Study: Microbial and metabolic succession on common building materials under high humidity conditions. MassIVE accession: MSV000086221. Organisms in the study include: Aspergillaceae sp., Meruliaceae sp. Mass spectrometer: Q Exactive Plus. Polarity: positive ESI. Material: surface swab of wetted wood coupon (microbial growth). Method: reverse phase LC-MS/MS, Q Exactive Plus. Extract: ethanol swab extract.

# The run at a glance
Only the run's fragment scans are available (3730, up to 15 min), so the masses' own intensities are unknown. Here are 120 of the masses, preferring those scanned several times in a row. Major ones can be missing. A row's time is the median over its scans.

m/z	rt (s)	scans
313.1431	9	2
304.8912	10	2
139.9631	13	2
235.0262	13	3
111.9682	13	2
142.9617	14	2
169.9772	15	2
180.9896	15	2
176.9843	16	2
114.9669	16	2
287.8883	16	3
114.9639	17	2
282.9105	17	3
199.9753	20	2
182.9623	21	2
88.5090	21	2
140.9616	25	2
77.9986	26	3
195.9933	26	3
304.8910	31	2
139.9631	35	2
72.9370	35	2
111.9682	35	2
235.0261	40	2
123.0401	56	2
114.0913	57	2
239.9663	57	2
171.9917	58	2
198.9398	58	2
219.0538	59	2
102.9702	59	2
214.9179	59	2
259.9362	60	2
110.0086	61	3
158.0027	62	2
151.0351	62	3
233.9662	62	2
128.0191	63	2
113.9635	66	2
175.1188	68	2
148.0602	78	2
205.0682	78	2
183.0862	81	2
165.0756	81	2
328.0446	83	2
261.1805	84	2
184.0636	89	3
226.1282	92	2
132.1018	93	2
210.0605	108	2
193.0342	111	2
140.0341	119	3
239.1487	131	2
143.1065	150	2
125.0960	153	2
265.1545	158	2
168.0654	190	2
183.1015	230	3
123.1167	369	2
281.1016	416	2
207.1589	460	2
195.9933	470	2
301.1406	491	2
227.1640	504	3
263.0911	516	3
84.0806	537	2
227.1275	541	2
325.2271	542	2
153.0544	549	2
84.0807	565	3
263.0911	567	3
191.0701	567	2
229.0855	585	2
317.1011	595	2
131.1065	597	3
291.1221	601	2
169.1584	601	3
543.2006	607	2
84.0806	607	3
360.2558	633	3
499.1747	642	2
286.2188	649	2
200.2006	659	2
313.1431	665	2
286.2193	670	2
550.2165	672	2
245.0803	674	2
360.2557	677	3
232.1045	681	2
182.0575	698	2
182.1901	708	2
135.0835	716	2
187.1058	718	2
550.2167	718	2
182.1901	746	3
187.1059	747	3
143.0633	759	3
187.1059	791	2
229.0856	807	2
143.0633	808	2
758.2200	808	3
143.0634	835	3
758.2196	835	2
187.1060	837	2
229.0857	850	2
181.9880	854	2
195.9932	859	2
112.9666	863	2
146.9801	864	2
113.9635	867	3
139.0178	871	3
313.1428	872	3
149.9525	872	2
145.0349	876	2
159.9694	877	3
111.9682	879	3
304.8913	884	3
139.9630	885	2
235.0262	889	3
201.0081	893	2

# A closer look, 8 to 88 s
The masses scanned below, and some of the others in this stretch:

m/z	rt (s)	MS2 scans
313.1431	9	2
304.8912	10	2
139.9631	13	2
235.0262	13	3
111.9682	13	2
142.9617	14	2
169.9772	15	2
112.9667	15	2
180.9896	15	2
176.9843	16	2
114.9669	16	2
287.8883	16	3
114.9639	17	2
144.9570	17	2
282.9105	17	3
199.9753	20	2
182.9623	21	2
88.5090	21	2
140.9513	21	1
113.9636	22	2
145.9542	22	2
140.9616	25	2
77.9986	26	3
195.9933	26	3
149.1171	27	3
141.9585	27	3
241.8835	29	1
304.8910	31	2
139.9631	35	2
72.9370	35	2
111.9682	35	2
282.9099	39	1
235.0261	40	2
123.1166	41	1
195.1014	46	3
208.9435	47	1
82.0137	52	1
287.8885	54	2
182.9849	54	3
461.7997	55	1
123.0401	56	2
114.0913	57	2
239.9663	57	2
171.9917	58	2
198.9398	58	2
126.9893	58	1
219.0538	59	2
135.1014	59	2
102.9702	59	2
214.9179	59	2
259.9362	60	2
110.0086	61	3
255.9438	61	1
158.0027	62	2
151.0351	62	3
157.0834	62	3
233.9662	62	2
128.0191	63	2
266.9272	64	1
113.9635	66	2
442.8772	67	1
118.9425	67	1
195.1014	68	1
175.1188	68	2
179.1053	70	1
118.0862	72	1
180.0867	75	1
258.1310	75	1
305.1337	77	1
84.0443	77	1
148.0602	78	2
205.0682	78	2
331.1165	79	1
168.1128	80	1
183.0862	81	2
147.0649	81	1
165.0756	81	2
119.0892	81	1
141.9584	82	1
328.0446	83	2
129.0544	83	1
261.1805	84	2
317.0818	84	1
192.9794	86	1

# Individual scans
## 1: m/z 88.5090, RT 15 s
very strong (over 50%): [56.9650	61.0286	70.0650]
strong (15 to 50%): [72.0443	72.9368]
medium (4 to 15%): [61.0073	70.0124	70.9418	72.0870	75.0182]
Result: Unassigned.

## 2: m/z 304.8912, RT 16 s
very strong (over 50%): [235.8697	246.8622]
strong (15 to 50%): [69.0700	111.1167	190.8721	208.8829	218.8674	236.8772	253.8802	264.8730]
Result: Reads as inorganic or metal-containing ion. Estimated probability 0.80.

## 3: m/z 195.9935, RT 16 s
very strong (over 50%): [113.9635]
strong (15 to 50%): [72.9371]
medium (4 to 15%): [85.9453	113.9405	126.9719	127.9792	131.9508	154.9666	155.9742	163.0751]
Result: Reads as inorganic or metal-containing ion. Estimated probability 0.80.

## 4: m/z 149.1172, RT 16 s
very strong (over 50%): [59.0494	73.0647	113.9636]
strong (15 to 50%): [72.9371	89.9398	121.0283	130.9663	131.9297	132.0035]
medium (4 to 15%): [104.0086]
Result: Ion C7H17O3+, likely [M+H]+ of C7H16O3; structure open.

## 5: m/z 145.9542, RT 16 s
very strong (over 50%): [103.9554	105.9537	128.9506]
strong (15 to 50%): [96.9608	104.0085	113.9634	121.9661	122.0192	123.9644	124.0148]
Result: Reads as inorganic or metal-containing ion. Estimated probability 0.80.

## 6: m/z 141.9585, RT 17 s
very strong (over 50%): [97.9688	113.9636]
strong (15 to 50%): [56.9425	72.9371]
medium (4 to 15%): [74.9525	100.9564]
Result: Reads as inorganic or metal-containing ion. Estimated probability 0.80.

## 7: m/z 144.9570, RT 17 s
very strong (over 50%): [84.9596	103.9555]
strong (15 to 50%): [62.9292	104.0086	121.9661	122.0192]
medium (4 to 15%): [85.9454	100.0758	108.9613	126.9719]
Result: Reads as inorganic or metal-containing ion. Estimated probability 0.80.

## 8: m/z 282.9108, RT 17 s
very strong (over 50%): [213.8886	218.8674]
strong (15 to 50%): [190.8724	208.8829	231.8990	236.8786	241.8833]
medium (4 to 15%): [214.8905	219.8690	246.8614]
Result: Reads as inorganic or metal-containing ion. Estimated probability 0.80.

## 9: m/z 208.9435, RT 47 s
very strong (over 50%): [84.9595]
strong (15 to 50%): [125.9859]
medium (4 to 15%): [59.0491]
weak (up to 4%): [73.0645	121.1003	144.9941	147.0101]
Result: Reads as inorganic or metal-containing ion. Estimated probability 0.80.

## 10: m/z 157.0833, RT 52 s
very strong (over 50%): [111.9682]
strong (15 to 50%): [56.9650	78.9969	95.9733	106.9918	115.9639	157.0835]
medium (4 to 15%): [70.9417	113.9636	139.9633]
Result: Best ion formula, uncertain: C6H14NaO3+. This spectrum alone may not be enough to confirm it. Much of the strong signal is not assigned to this ion.

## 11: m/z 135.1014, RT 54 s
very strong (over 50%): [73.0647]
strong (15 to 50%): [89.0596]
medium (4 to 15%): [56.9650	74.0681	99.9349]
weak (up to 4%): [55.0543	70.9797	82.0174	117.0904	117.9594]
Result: Tentatively 2-(2-Ethoxyethoxy)ethanol, CCOCCOCCO (C6H14O3, [M+H]+). A better scan would help confirm this. Estimated probability 0.66.
Ranked candidates for C6H14O3 [M+H]+:
2-(2-Ethoxyethoxy)ethanol, CCOCCOCCO 0.66
none of these 0.34
Peak assignments:
m/z 89.0596 C4H9O2+
m/z 73.0647 C4H9O+

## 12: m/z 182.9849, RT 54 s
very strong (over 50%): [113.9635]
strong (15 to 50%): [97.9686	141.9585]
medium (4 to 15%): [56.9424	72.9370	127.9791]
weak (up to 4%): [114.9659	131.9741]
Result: Reads as inorganic or metal-containing ion. Estimated probability 0.80.

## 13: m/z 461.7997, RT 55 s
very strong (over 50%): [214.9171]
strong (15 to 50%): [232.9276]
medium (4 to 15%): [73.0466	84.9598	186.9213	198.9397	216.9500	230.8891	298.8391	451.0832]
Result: Reads as inorganic or metal-containing ion. Estimated probability 0.80.

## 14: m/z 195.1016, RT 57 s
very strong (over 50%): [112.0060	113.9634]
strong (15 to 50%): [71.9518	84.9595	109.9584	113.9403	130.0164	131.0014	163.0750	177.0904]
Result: Ion C11H15O3+, likely [M+H]+ of C11H14O3; structure open. Much of the strong signal is not assigned to this ion.

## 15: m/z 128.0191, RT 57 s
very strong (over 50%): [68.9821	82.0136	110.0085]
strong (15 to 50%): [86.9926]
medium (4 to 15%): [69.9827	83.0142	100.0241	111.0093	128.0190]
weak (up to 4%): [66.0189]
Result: Likely magnesium adduct ion: MgC3H6NO3+. Estimated probability 0.56.

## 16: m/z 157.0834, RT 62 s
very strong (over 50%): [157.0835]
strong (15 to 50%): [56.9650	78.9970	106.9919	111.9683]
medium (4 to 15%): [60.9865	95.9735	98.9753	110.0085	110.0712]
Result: Best ion formula, uncertain: C6H14NaO3+. Another ion of the same compound would help confirm this. Much of the strong signal is not assigned to this ion.

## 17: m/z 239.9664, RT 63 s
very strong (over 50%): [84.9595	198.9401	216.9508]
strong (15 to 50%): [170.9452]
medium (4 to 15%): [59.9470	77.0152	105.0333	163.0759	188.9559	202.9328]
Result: Reads as inorganic or metal-containing ion. Estimated probability 0.80.

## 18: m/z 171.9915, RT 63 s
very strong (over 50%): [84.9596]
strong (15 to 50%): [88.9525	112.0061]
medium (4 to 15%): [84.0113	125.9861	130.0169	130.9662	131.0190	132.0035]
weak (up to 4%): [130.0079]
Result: Reads as inorganic or metal-containing ion. Estimated probability 0.80.

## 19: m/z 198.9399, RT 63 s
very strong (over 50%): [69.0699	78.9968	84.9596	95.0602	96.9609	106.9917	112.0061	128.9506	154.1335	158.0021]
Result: Unassigned.

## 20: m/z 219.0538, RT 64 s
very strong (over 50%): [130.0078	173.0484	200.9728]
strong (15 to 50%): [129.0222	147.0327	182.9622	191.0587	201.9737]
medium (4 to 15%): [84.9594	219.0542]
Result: Likely calcium adduct ion: CaC8H14NO2Na+. Estimated probability 0.52.

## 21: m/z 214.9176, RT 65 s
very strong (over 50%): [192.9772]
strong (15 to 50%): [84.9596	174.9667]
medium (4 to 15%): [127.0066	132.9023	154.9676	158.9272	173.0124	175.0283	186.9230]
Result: Reads as inorganic or metal-containing ion. Estimated probability 0.80.

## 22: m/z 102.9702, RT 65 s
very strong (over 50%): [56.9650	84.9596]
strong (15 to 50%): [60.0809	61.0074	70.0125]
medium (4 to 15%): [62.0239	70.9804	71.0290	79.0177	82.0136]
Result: Losses from the precursor: H2O to 84.9596, CH2O2 to 56.9650.

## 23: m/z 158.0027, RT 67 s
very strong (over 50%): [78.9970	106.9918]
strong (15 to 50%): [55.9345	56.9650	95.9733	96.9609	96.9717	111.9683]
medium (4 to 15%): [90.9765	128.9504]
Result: Reads as inorganic or metal-containing ion. Estimated probability 0.80.

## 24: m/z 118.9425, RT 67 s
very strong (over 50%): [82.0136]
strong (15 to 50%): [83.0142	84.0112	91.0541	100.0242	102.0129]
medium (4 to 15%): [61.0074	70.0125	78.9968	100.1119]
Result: No annotation.

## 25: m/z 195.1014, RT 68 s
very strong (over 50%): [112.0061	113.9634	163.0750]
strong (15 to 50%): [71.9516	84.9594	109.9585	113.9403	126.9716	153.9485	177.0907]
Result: Ion C11H15O3+, likely [M+H]+ of C11H14O3; structure open. Much of the strong signal is not assigned to this ion.

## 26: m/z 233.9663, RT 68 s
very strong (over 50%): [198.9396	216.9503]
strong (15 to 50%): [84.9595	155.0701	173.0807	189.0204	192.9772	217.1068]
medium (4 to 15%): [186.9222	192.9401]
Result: Reads as inorganic or metal-containing ion. Estimated probability 0.80.

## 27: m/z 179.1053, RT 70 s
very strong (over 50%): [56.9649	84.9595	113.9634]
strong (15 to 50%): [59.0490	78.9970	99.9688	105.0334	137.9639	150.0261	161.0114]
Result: Ion C11H15O2+, likely [M+H]+ of C11H14O2; structure open. Much of the strong signal is not assigned to this ion.

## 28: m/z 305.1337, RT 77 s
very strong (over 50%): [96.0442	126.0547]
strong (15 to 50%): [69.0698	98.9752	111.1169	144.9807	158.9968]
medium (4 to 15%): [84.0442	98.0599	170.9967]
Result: Best ion formula, uncertain: C12H21N2O7+. Estimated probability 0.78.
Peak assignments:
m/z 126.0547 C6H8NO2+
m/z 111.1169 C8H15+
m/z 98.0599 C5H8NO+
m/z 96.0442 C5H6NO+
m/z 84.0442 C4H6NO+
m/z 69.0698 C5H9+

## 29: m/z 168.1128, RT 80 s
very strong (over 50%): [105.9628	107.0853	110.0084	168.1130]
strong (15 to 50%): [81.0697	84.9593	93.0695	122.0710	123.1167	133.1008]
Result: Best ion formula, uncertain: C8H14N3O+.

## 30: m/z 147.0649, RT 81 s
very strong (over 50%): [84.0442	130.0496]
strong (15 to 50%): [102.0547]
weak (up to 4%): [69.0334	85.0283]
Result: Best ion formula, uncertain: C6H11O4+. A better scan would help confirm this. Much of the strong signal is not assigned to this ion.

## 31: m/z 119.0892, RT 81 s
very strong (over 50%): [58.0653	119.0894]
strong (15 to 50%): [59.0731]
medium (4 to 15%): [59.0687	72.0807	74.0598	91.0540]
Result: No annotation.

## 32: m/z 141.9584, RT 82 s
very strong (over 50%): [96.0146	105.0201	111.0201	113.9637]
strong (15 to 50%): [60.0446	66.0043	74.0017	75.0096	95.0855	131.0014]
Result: Likely iron adduct ion: FeC3H4NO2+. A better scan would help confirm this. Estimated probability 0.95.

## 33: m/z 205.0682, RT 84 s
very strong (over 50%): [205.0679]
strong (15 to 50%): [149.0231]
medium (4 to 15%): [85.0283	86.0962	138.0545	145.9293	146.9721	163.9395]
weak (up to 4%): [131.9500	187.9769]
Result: No confident match or formula.

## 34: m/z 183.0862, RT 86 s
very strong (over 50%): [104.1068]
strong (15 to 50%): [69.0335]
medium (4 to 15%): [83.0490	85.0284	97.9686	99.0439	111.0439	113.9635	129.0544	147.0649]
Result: [M+H]+ of C6H14O6; probably Mannitol, OCC(O)C(O)C(O)C(O)CO or a near isomer. Much of the strong signal is not assigned to this ion.

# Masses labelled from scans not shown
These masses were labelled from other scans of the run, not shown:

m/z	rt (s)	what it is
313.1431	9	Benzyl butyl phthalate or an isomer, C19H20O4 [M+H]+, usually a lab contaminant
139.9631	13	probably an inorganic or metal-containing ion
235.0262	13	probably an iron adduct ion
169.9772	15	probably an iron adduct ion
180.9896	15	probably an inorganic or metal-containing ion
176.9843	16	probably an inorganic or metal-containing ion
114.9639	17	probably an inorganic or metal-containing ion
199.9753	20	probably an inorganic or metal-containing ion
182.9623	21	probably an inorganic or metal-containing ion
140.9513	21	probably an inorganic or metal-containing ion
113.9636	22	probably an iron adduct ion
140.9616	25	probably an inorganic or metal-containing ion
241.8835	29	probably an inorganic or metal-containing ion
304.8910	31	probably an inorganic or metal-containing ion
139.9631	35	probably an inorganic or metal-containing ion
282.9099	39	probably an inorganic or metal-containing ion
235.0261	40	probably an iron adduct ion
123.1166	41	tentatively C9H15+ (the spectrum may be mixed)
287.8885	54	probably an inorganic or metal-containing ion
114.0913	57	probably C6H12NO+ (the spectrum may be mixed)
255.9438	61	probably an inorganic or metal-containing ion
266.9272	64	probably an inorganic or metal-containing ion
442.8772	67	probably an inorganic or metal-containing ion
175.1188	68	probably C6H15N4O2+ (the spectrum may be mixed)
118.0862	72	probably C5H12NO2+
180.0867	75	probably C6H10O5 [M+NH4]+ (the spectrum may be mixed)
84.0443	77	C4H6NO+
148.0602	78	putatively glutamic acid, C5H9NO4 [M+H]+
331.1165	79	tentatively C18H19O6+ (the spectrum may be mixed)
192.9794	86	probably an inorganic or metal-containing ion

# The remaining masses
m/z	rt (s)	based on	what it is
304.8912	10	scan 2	probably an inorganic or metal-containing ion
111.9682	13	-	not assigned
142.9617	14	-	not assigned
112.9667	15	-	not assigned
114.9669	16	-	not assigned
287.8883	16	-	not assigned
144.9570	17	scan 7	probably an inorganic or metal-containing ion
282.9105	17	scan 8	probably an inorganic or metal-containing ion
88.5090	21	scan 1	not assigned
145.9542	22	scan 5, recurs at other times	probably an inorganic or metal-containing ion (perhaps background, or a peak's tail)
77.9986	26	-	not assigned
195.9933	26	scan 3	probably an inorganic or metal-containing ion
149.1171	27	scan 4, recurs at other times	probably C7H16O3 [M+H]+ (perhaps background, or a peak's tail)
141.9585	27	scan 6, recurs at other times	probably an inorganic or metal-containing ion (perhaps background, or a peak's tail)
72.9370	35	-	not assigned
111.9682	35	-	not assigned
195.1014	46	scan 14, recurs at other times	probably C11H14O3 [M+H]+ (the spectrum may be mixed) (perhaps background, or a peak's tail)
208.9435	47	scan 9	probably an inorganic or metal-containing ion
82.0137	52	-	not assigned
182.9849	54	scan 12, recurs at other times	probably an inorganic or metal-containing ion (perhaps background, or a peak's tail)
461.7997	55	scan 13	probably an inorganic or metal-containing ion
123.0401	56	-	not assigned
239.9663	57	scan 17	probably an inorganic or metal-containing ion
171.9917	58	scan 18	probably an inorganic or metal-containing ion
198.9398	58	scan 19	not assigned
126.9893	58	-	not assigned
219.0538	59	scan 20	probably a calcium adduct ion
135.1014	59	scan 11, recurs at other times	tentatively 2-(2-Ethoxyethoxy)ethanol, C6H14O3 [M+H]+, usually a lab contaminant (perhaps background, or a peak's tail)
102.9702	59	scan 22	not assigned
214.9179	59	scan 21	probably an inorganic or metal-containing ion
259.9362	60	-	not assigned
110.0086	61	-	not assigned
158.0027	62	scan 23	probably an inorganic or metal-containing ion
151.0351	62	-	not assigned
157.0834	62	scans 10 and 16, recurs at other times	tentatively C6H14NaO3+ (the spectrum may be mixed) (perhaps background, or a peak's tail)
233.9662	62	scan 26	probably an inorganic or metal-containing ion
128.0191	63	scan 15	probably a magnesium adduct ion
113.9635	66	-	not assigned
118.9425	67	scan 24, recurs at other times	not assigned (perhaps background, or a peak's tail)
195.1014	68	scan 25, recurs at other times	probably C11H14O3 [M+H]+ (the spectrum may be mixed) (perhaps background, or a peak's tail)
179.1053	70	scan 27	probably C11H14O2 [M+H]+ (the spectrum may be mixed)
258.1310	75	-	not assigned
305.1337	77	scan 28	tentatively C12H21N2O7+
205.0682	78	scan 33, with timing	probably [M+Na]+ of the molecule that gives 183.0862 (likely Mannitol or an isomer)
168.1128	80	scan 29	tentatively C8H14N3O+
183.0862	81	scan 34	likely Mannitol or an isomer, C6H14O6 [M+H]+ (the spectrum may be mixed)
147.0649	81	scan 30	tentatively C6H11O4+ (the spectrum may be mixed)
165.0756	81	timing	probably [M+H-H2O]+ of the molecule that gives 183.0862 (likely Mannitol or an isomer)
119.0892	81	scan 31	not assigned
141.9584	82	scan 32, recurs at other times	probably an iron adduct ion (perhaps background, or a peak's tail)
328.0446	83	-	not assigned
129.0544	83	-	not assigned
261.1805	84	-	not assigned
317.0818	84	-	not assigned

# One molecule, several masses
- At 81 s, 3 masses probably come from one molecule, likely Mannitol or an isomer (C6H14O6): 183.0862 [M+H]+, 205.0682 [M+Na]+ and 165.0756 [M+H-H2O]+.